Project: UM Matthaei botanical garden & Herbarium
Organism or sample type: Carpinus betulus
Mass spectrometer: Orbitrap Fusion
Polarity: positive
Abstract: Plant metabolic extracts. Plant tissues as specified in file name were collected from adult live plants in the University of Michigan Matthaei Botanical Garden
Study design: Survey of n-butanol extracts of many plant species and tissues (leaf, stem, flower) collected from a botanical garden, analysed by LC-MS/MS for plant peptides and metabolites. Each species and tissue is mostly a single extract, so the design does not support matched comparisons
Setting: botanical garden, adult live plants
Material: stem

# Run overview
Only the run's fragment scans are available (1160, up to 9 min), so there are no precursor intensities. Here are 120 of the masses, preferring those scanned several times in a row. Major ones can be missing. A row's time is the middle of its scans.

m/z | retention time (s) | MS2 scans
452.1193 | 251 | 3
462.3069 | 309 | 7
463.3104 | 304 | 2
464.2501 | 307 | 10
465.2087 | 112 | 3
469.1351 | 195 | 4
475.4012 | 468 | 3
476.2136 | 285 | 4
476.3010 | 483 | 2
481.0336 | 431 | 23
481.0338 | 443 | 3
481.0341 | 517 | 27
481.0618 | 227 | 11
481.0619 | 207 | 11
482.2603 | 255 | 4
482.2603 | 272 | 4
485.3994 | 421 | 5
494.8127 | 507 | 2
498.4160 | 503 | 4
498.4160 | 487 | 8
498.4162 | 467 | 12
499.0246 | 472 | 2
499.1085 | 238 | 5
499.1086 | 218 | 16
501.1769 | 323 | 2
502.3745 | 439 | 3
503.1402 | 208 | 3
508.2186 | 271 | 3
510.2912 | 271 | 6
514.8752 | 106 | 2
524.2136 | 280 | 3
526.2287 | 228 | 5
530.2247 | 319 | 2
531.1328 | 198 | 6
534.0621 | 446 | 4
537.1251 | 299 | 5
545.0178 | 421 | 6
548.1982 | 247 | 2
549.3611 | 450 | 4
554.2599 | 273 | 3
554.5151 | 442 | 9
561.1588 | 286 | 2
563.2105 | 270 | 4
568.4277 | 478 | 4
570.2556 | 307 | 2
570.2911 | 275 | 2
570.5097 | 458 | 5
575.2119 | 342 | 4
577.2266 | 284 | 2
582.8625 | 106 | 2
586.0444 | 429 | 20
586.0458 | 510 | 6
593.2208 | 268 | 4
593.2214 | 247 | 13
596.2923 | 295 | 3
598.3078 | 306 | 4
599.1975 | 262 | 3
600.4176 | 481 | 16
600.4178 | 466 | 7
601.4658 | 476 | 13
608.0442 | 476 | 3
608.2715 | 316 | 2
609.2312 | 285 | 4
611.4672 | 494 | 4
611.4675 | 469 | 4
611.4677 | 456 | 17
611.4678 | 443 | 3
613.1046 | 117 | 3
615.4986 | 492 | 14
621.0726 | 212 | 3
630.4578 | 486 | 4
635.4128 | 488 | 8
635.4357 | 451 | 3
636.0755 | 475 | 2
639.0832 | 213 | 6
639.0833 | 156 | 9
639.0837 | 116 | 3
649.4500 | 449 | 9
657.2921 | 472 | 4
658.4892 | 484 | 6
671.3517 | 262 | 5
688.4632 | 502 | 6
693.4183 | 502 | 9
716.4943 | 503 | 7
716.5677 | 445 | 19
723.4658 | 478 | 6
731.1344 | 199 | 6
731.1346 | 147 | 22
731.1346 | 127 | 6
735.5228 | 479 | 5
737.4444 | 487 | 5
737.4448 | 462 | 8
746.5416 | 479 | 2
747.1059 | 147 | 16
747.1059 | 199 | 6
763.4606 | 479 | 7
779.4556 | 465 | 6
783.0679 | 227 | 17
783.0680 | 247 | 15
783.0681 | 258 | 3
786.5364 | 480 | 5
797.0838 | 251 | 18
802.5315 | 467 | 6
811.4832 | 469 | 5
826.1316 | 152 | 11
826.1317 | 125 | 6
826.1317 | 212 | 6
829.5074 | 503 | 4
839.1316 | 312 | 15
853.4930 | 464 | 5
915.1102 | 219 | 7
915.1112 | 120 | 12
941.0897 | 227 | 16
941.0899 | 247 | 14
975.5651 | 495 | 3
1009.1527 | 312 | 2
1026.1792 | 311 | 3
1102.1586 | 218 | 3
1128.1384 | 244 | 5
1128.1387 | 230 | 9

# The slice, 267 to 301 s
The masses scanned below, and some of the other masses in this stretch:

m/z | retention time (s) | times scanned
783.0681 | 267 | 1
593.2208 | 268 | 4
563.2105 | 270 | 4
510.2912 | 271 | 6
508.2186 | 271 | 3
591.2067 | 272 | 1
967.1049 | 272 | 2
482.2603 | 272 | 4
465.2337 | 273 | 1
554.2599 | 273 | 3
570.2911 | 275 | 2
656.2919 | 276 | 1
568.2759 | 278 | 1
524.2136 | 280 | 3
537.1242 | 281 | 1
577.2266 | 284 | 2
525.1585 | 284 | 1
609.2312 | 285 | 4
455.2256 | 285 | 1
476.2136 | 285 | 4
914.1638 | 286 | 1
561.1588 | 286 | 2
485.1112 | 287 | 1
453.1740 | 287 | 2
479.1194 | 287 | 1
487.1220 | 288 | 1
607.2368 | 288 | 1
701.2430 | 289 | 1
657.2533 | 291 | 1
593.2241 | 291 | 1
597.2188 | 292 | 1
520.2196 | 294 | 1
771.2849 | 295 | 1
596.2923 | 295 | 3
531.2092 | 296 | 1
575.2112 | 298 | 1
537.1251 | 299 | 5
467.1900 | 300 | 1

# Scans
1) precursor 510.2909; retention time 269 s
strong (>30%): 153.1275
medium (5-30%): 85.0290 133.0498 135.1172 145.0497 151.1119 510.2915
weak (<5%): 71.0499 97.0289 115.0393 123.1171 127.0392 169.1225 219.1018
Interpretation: Tentative composition C23H44NO11+.
Fragment ions:
71.0499 = C4H7O+
85.0290 = C4H5O2+
97.0289 = C5H5O2+
115.0393 = C5H7O3+
127.0392 = C6H7O3+
133.0498 = C5H9O4+
135.1172 = C10H15+
145.0497 = C6H9O4+
151.1119 = C10H15O+
153.1275 = C10H17O+
510.2915 = precursor

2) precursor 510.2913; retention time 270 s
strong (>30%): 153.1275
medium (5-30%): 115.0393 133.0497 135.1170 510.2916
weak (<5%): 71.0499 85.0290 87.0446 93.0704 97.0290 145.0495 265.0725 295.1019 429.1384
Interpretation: Tentative composition C23H44NO11+.
Fragment ions:
85.0290 = C4H5O2+
97.0290 = C5H5O2+
115.0393 = C5H7O3+
133.0497 = C5H9O4+
135.1170 = C10H15+
153.1275 = C10H17O+
510.2916 = precursor

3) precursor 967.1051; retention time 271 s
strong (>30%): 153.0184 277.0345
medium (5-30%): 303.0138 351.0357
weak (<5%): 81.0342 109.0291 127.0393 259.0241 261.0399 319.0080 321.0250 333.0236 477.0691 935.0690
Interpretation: The ion is C42H31O27+. Likely class: Tannins.
Fragment ions:
153.0184 = C7H5O4+
277.0345 = C13H9O7+
351.0357 = C15H11O10+

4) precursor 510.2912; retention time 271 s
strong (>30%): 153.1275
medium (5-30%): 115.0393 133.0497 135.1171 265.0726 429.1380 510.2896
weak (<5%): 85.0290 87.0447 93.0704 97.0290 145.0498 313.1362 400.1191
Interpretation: Tentative composition C23H44NO11+.
Fragment ions:
85.0290 = C4H5O2+
97.0290 = C5H5O2+
115.0393 = C5H7O3+
133.0497 = C5H9O4+
135.1171 = C10H15+
153.1275 = C10H17O+
510.2896 = precursor

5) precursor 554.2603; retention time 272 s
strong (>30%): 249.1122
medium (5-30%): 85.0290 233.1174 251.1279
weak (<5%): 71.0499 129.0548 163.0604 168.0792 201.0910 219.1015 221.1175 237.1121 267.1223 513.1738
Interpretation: [M+NH4]+ of C27H36O11; a weak lead is COc1cc(C2c3c(cc(OC)c(O)c3OC)CC(CO)C2COC2OC(C)C(O)C(O)C2O)ccc1O or something close to it. Likely class: Lignan glycosides.
Fragment ions:
71.0499 = C4H7O+
85.0290 = C4H5O2+
233.1174 = C14H17O3+
249.1122 = C14H17O4+
251.1279 = C14H19O4+

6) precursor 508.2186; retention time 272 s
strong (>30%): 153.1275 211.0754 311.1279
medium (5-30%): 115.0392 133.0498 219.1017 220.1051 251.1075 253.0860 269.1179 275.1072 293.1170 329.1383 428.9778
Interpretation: Likely formula C25H30O10 ([M+NH4]+, ion C25H34NO10+).
Fragment ions:
115.0392 = C5H7O3+
133.0498 = C5H9O4+
153.1275 = C10H17O+
211.0754 = C14H11O2+
219.1017 = C13H15O3+
251.1075 = C17H15O2+
253.0860 = C16H13O3+
269.1179 = C17H17O3+
275.1072 = C19H15O2+
311.1279 = C19H19O4+
329.1383 = C19H21O5+

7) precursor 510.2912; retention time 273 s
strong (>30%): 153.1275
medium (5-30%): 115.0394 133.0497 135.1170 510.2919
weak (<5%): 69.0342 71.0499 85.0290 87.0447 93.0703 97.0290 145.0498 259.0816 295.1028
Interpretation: Tentative composition C23H44NO11+.
Fragment ions:
97.0290 = C5H5O2+
115.0394 = C5H7O3+
133.0497 = C5H9O4+
135.1170 = C10H15+
153.1275 = C10H17O+
510.2919 = precursor

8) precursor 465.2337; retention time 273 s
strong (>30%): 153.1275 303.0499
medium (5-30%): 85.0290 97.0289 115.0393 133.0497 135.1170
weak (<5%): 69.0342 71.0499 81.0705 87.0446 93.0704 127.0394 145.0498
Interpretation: The ion is C21H37O11+.
Fragment ions:
85.0290 = C4H5O2+
87.0446 = C4H7O2+
97.0289 = C5H5O2+
115.0393 = C5H7O3+
133.0497 = C5H9O4+
135.1170 = C10H15+
145.0498 = C6H9O4+
153.1275 = C10H17O+

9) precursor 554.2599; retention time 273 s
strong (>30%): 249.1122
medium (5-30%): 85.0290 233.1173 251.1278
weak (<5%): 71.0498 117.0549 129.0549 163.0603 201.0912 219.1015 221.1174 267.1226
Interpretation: [M+NH4]+ of C27H36O11; a weak lead is COc1cc(C2c3c(cc(OC)c(O)c3OC)CC(CO)C2COC2OC(C)C(O)C(O)C2O)ccc1O or something close to it. Likely class: Lignan glycosides.
Fragment ions:
85.0290 = C4H5O2+
233.1173 = C14H17O3+
249.1122 = C14H17O4+
251.1278 = C14H19O4+

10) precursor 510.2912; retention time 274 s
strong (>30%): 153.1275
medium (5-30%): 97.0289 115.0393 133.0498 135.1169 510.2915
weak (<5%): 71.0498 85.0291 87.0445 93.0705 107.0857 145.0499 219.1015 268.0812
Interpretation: Tentative composition C23H44NO11+.
Fragment ions:
97.0289 = C5H5O2+
115.0393 = C5H7O3+
133.0498 = C5H9O4+
135.1169 = C10H15+
153.1275 = C10H17O+
510.2915 = precursor

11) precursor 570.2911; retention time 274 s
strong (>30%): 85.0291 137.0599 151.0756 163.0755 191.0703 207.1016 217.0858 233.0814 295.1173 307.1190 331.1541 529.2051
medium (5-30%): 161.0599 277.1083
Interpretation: Likely formula C28H40O11 ([M+NH4]+, ion C28H44NO11+).
Fragment ions:
85.0291 = C4H5O2+
137.0599 = C8H9O2+
151.0756 = C9H11O2+
161.0599 = C10H9O2+
163.0755 = C10H11O2+
191.0703 = C11H11O3+
207.1016 = C12H15O3+
217.0858 = C13H13O3+
233.0814 = C13H13O4+
277.1083 = C15H17O5+
295.1173 = C15H19O6+
307.1190 = C16H19O6+
331.1541 = C19H23O5+

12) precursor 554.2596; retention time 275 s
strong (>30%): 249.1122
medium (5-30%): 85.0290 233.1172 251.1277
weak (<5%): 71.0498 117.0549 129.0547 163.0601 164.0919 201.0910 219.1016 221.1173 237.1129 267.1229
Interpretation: [M+NH4]+ of C27H36O11; a weak lead is COc1cc(C2c3c(cc(OC)c(O)c3OC)CC(CO)C2COC2OC(C)C(O)C(O)C2O)ccc1O or something close to it. Likely class: Lignan glycosides.
Fragment ions:
85.0290 = C4H5O2+
233.1172 = C14H17O3+
249.1122 = C14H17O4+
251.1277 = C14H19O4+

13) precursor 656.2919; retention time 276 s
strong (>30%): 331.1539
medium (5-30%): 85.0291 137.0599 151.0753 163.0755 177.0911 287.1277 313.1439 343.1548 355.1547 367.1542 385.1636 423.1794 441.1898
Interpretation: Likely formula C31H42O14 ([M+NH4]+, ion C31H46NO14+).
Fragment ions:
85.0291 = C4H5O2+
137.0599 = C8H9O2+
151.0753 = C9H11O2+
163.0755 = C10H11O2+
177.0911 = C11H13O2+
287.1277 = C17H19O4+
313.1439 = C19H21O4+
331.1539 = C19H23O5+
343.1548 = C20H23O5+
355.1547 = C21H23O5+
385.1636 = C22H25O6+

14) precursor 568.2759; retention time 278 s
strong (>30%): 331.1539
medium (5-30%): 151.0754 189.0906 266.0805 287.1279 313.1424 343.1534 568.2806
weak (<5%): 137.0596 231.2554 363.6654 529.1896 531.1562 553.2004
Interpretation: Likely formula C28H38O11 ([M+NH4]+, ion C28H42NO11+).
Fragment ions:
151.0754 = C9H11O2+
189.0906 = C12H13O2+
266.0805 = C16H12NO3+
287.1279 = C17H19O4+
313.1424 = C19H21O4+
331.1539 = C19H23O5+
343.1534 = C20H23O5+
568.2806 = precursor

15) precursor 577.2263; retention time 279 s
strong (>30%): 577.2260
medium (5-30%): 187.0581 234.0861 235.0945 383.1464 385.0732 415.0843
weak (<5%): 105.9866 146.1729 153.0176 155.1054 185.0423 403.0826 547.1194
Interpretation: Tentative composition C27H38NaO12+.
Chance of each structure for C27H38O12 [M+Na]+:
COc1cc(C(O)C(CO)Oc2c(OC)cc(CCCO)cc2OC)ccc1OC1OC(C)C(O)C(O)C1O 0.16
COc1cc(C(O)C(CO)Oc2c(CO)cc(CCCO)cc2OC)ccc1OC1OC(C)C(O)C(O)C1O 0.11
COc1cc(C(O)C(C)Oc2c(OC)cc(CCCO)cc2OC)ccc1OC1OC(CO)C(O)C(O)C1O (in silico) 0.04
none of these 0.69
Fragment ions:
153.0176 = C7H5O4+
185.0423 = C6H10NaO5+
187.0581 = C6H12NaO5+
234.0861 = C11H15NaO4+•
235.0945 = C11H16NaO4+
383.1464 = C20H24NaO6+
385.0732 = C14H18NaO11+
415.0843 = C15H20NaO12+
577.2260 = precursor

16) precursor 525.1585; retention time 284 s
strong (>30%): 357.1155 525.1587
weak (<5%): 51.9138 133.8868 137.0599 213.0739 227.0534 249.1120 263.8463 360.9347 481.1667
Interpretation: Tentative composition C22H30NaO13+.
Fragment ions:
137.0599 = C8H9O2+
213.0739 = C8H14NaO5+
249.1120 = C14H17O4+
357.1155 = C14H22NaO9+
525.1587 = precursor

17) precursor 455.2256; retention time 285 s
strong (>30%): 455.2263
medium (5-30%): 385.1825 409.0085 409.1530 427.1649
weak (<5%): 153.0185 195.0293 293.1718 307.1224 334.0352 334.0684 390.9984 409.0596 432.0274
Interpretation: The ion is C21H36NaO9+. A better scan would help confirm this.

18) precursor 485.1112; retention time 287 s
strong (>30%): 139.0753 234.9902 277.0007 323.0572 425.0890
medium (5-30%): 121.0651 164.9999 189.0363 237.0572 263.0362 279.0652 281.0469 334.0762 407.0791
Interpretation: Mass differences fit C2H4O2 to 425.0890, C6H10O5 to 323.0572. Fragments with one fitting formula: 121.0651 C8H9O+. No formula scored well. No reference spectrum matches.

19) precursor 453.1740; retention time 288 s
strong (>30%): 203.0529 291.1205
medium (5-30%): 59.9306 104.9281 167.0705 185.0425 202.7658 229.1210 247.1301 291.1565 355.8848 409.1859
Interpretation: Mass differences fit CO2 to 409.1859, C6H10O5 to 291.1205. No formula scored well. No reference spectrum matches.

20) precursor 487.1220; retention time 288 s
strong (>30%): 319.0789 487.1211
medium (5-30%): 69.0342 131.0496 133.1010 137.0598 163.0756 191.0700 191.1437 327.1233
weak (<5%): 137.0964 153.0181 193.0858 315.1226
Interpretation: Likely formula C22H24O11 ([M+Na]+, ion C22H24NaO11+). A better scan would help confirm this.
Chance of each structure for C22H24O11 [M+Na]+:
COc1cc(C=CC(=O)OCC2OC(Oc3c(C)occc3=O)C(O)C(O)C2O)ccc1O 0.42
none of these 0.58
Fragment ions:
69.0342 = C4H5O+
131.0496 = C9H7O+
133.1010 = C10H13+
137.0598 = C8H9O2+
137.0964 = C9H13O+
153.0181 = C7H5O4+
163.0756 = C10H11O2+
191.0700 = C11H11O3+
191.1437 = C13H19O+
193.0858 = C11H13O3+
315.1226 = C18H19O5+
319.0789 = C14H16NaO7+
327.1233 = C19H19O5+
487.1211 = precursor

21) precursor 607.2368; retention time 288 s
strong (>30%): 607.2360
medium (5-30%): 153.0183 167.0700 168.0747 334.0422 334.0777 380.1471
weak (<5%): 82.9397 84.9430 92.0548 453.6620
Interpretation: Tentative composition C30H39O13+. A better scan would help confirm this.
Fragment ions:
153.0183 = C7H5O4+
167.0700 = C9H11O3+
380.1471 = C19H24O8+•
607.2360 = precursor

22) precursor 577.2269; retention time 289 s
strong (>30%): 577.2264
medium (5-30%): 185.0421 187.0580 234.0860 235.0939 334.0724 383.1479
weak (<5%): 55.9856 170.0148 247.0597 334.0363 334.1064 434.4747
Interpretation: Tentative composition C29H37O12+. A better scan would help confirm this.

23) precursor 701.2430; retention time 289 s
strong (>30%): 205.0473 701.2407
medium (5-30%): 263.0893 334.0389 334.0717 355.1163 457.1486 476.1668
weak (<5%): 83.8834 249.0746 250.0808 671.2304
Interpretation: Tentative composition C33H42NaO15+.
Fragment ions:
205.0473 = C9H10NaO4+
249.0746 = C11H14NaO5+
263.0893 = C12H16NaO5+
671.2304 = C32H40NaO14+ (loss of CH2O)
701.2407 = precursor

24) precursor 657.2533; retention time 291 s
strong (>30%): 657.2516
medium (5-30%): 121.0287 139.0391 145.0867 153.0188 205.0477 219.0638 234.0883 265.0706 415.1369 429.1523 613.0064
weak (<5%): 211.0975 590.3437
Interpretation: Tentative composition C32H42NaO13+. A better scan would help confirm this.
Chance of each structure for C32H42O13 [M+Na]+:
CC(=O)OC1CC(C)(O)C23CC(C(OC(=O)C(C)(C)O)C(OC(C)=O)C2(COC(=O)c2ccccc2)C1OC(C)=O)C(C)(C)O3 0.29
COC(=O)C1C(OC(C)=O)CC(C)(O)C23CC(C(OC(=O)C(C)(C)O)C(OC(C)=O)C12COC(=O)c1ccccc1)C(C)(C)O3 0.04
none of these 0.67
Fragment ions:
121.0287 = C7H5O2+
139.0391 = C7H7O3+
145.0867 = C7H13O3+
153.0188 = C7H5O4+
205.0477 = C9H10NaO4+
211.0975 = C11H15O4+
219.0638 = C10H12NaO4+
234.0883 = C13H14O4+•
265.0706 = C13H13O6+
415.1369 = C20H24NaO8+
429.1523 = C21H26NaO8+
657.2516 = precursor

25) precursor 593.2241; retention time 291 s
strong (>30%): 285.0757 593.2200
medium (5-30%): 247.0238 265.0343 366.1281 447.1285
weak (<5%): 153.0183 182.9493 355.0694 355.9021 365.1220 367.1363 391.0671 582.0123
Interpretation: Likely formula C29H36O13 ([M+H]+, ion C29H37O13+). A better scan would help confirm this.
Fragment ions:
153.0183 = C7H5O4+
247.0238 = C12H7O6+
265.0343 = C12H9O7+
285.0757 = C16H13O5+
365.1220 = C18H21O8+
391.0671 = C18H15O10+
447.1285 = C22H23O10+
593.2200 = precursor

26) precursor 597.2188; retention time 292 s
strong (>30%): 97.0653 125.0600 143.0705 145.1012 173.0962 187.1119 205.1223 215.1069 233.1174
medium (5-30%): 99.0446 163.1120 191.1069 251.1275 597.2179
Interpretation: Likely formula C28H36O14 ([M+H]+, ion C28H37O14+). A better scan would help confirm this.
Fragment ions:
97.0653 = C6H9O+
99.0446 = C5H7O2+
125.0600 = C7H9O2+
143.0705 = C7H11O3+
145.1012 = C11H13+
163.1120 = C11H15O+
173.0962 = C12H13O+
187.1119 = C13H15O+
191.1069 = C12H15O2+
205.1223 = C13H17O2+
215.1069 = C14H15O2+
233.1174 = C14H17O3+
251.1275 = C14H19O4+
597.2179 = precursor

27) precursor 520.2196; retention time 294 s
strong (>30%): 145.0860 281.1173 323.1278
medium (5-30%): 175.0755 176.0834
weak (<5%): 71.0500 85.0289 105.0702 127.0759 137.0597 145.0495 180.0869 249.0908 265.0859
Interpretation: Candidate ion formulas, none certain: C26H34NO10+, score 0.19. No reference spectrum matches.

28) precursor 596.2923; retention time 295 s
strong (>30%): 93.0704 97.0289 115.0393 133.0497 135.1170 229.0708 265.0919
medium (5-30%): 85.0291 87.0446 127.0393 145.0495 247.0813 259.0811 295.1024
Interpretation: Likely formula C26H42O14 ([M+NH4]+, ion C26H46NO14+).
Fragment ions:
85.0291 = C4H5O2+
87.0446 = C4H7O2+
93.0704 = C7H9+
97.0289 = C5H5O2+
115.0393 = C5H7O3+
127.0393 = C6H7O3+
133.0497 = C5H9O4+
135.1170 = C10H15+
145.0495 = C6H9O4+
229.0708 = C10H13O6+
247.0813 = C10H15O7+
259.0811 = C11H15O7+
265.0919 = C10H17O8+
295.1024 = C11H19O9+

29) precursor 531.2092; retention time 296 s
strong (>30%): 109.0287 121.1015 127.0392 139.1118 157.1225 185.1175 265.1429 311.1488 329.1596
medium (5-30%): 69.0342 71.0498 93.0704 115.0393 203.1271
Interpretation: Candidate ion formulas, none certain: C24H35O13+, score 0.52. The first would be C24H34O13 as [M+H]+. Under C24H35O13+: assigned ions: 329.1596 C16H25O7+, 311.1488 C16H23O6+, 265.1429 C15H21O4+, 203.1271 C10H19O4+, 185.1175 C10H17O3+, 157.1225 C9H17O2+, 139.1118 C9H15O+, 127.0392 C6H7O3+, 121.1015 C9H13+, 115.0393 C5H7O3+, 109.0287 C6H5O2+, 93.0704 C7H9+, 71.0498 C4H7O+, 69.0342 C4H5O+. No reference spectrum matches.

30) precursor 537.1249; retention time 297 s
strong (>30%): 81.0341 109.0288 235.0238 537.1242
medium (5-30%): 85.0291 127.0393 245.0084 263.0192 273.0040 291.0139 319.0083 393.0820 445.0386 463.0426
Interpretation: Tentative composition C24H25O14+.
Fragment ions:
81.0341 = C5H5O+
85.0291 = C4H5O2+
109.0288 = C6H5O2+
127.0393 = C6H7O3+
235.0238 = C11H7O6+
263.0192 = C12H7O7+
291.0139 = C13H7O8+
393.0820 = C18H17O10+
537.1242 = precursor

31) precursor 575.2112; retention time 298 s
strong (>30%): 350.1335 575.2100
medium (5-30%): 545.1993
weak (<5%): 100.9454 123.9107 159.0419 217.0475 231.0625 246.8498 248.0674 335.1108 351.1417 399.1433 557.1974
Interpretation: Tentative composition C29H35O12+. A better scan would help confirm this.

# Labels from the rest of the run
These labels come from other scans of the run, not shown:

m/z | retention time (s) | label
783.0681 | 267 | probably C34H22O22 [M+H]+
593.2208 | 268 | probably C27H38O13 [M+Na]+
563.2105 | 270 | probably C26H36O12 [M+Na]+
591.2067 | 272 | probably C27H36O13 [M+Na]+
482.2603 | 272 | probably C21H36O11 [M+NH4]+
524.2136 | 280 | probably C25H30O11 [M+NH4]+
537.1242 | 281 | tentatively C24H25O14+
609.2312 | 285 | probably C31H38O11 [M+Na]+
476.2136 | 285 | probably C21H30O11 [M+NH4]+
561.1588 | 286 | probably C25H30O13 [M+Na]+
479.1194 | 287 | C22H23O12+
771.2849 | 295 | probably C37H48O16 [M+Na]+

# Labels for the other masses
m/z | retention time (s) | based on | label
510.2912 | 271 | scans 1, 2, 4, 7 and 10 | tentatively C23H44NO11+
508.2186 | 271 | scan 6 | probably C25H30O10 [M+NH4]+
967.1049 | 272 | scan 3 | C42H31O27+
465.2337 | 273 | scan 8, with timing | probably [M+H]+ of the molecule that gives 482.2603 (C21H36O11)
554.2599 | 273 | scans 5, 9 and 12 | tentatively COc1cc(C2c3c(cc(OC)c(O)c3OC)CC(CO)C2COC2OC(C)C(O)C(O)C2O)ccc1O or an isomer, C27H36O11 [M+NH4]+
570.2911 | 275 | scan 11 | probably C28H40O11 [M+NH4]+
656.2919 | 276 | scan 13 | probably C31H42O14 [M+NH4]+
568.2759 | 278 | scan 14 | probably C28H38O11 [M+NH4]+
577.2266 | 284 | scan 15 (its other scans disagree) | tentatively C27H38NaO12+
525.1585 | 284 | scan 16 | tentatively C22H30NaO13+
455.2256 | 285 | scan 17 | probably C21H36NaO9+
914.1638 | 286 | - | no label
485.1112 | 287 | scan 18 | no label
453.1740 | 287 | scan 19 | no label
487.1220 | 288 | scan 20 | probably C22H24O11 [M+Na]+
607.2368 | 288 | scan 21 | tentatively C30H39O13+
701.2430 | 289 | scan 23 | tentatively C33H42NaO15+
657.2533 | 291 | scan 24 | tentatively C32H42NaO13+
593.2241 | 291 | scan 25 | probably C29H36O13 [M+H]+
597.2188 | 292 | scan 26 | probably C28H36O14 [M+H]+
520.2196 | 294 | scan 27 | no label
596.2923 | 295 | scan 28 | probably C26H42O14 [M+NH4]+
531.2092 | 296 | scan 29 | no label
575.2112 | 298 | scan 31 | tentatively C29H35O12+
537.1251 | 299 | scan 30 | tentatively C24H25O14+
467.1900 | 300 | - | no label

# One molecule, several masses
- At 272 s, 2 masses probably come from one molecule, C21H36O11: 482.2603 [M+NH4]+ and 465.2337 [M+H]+.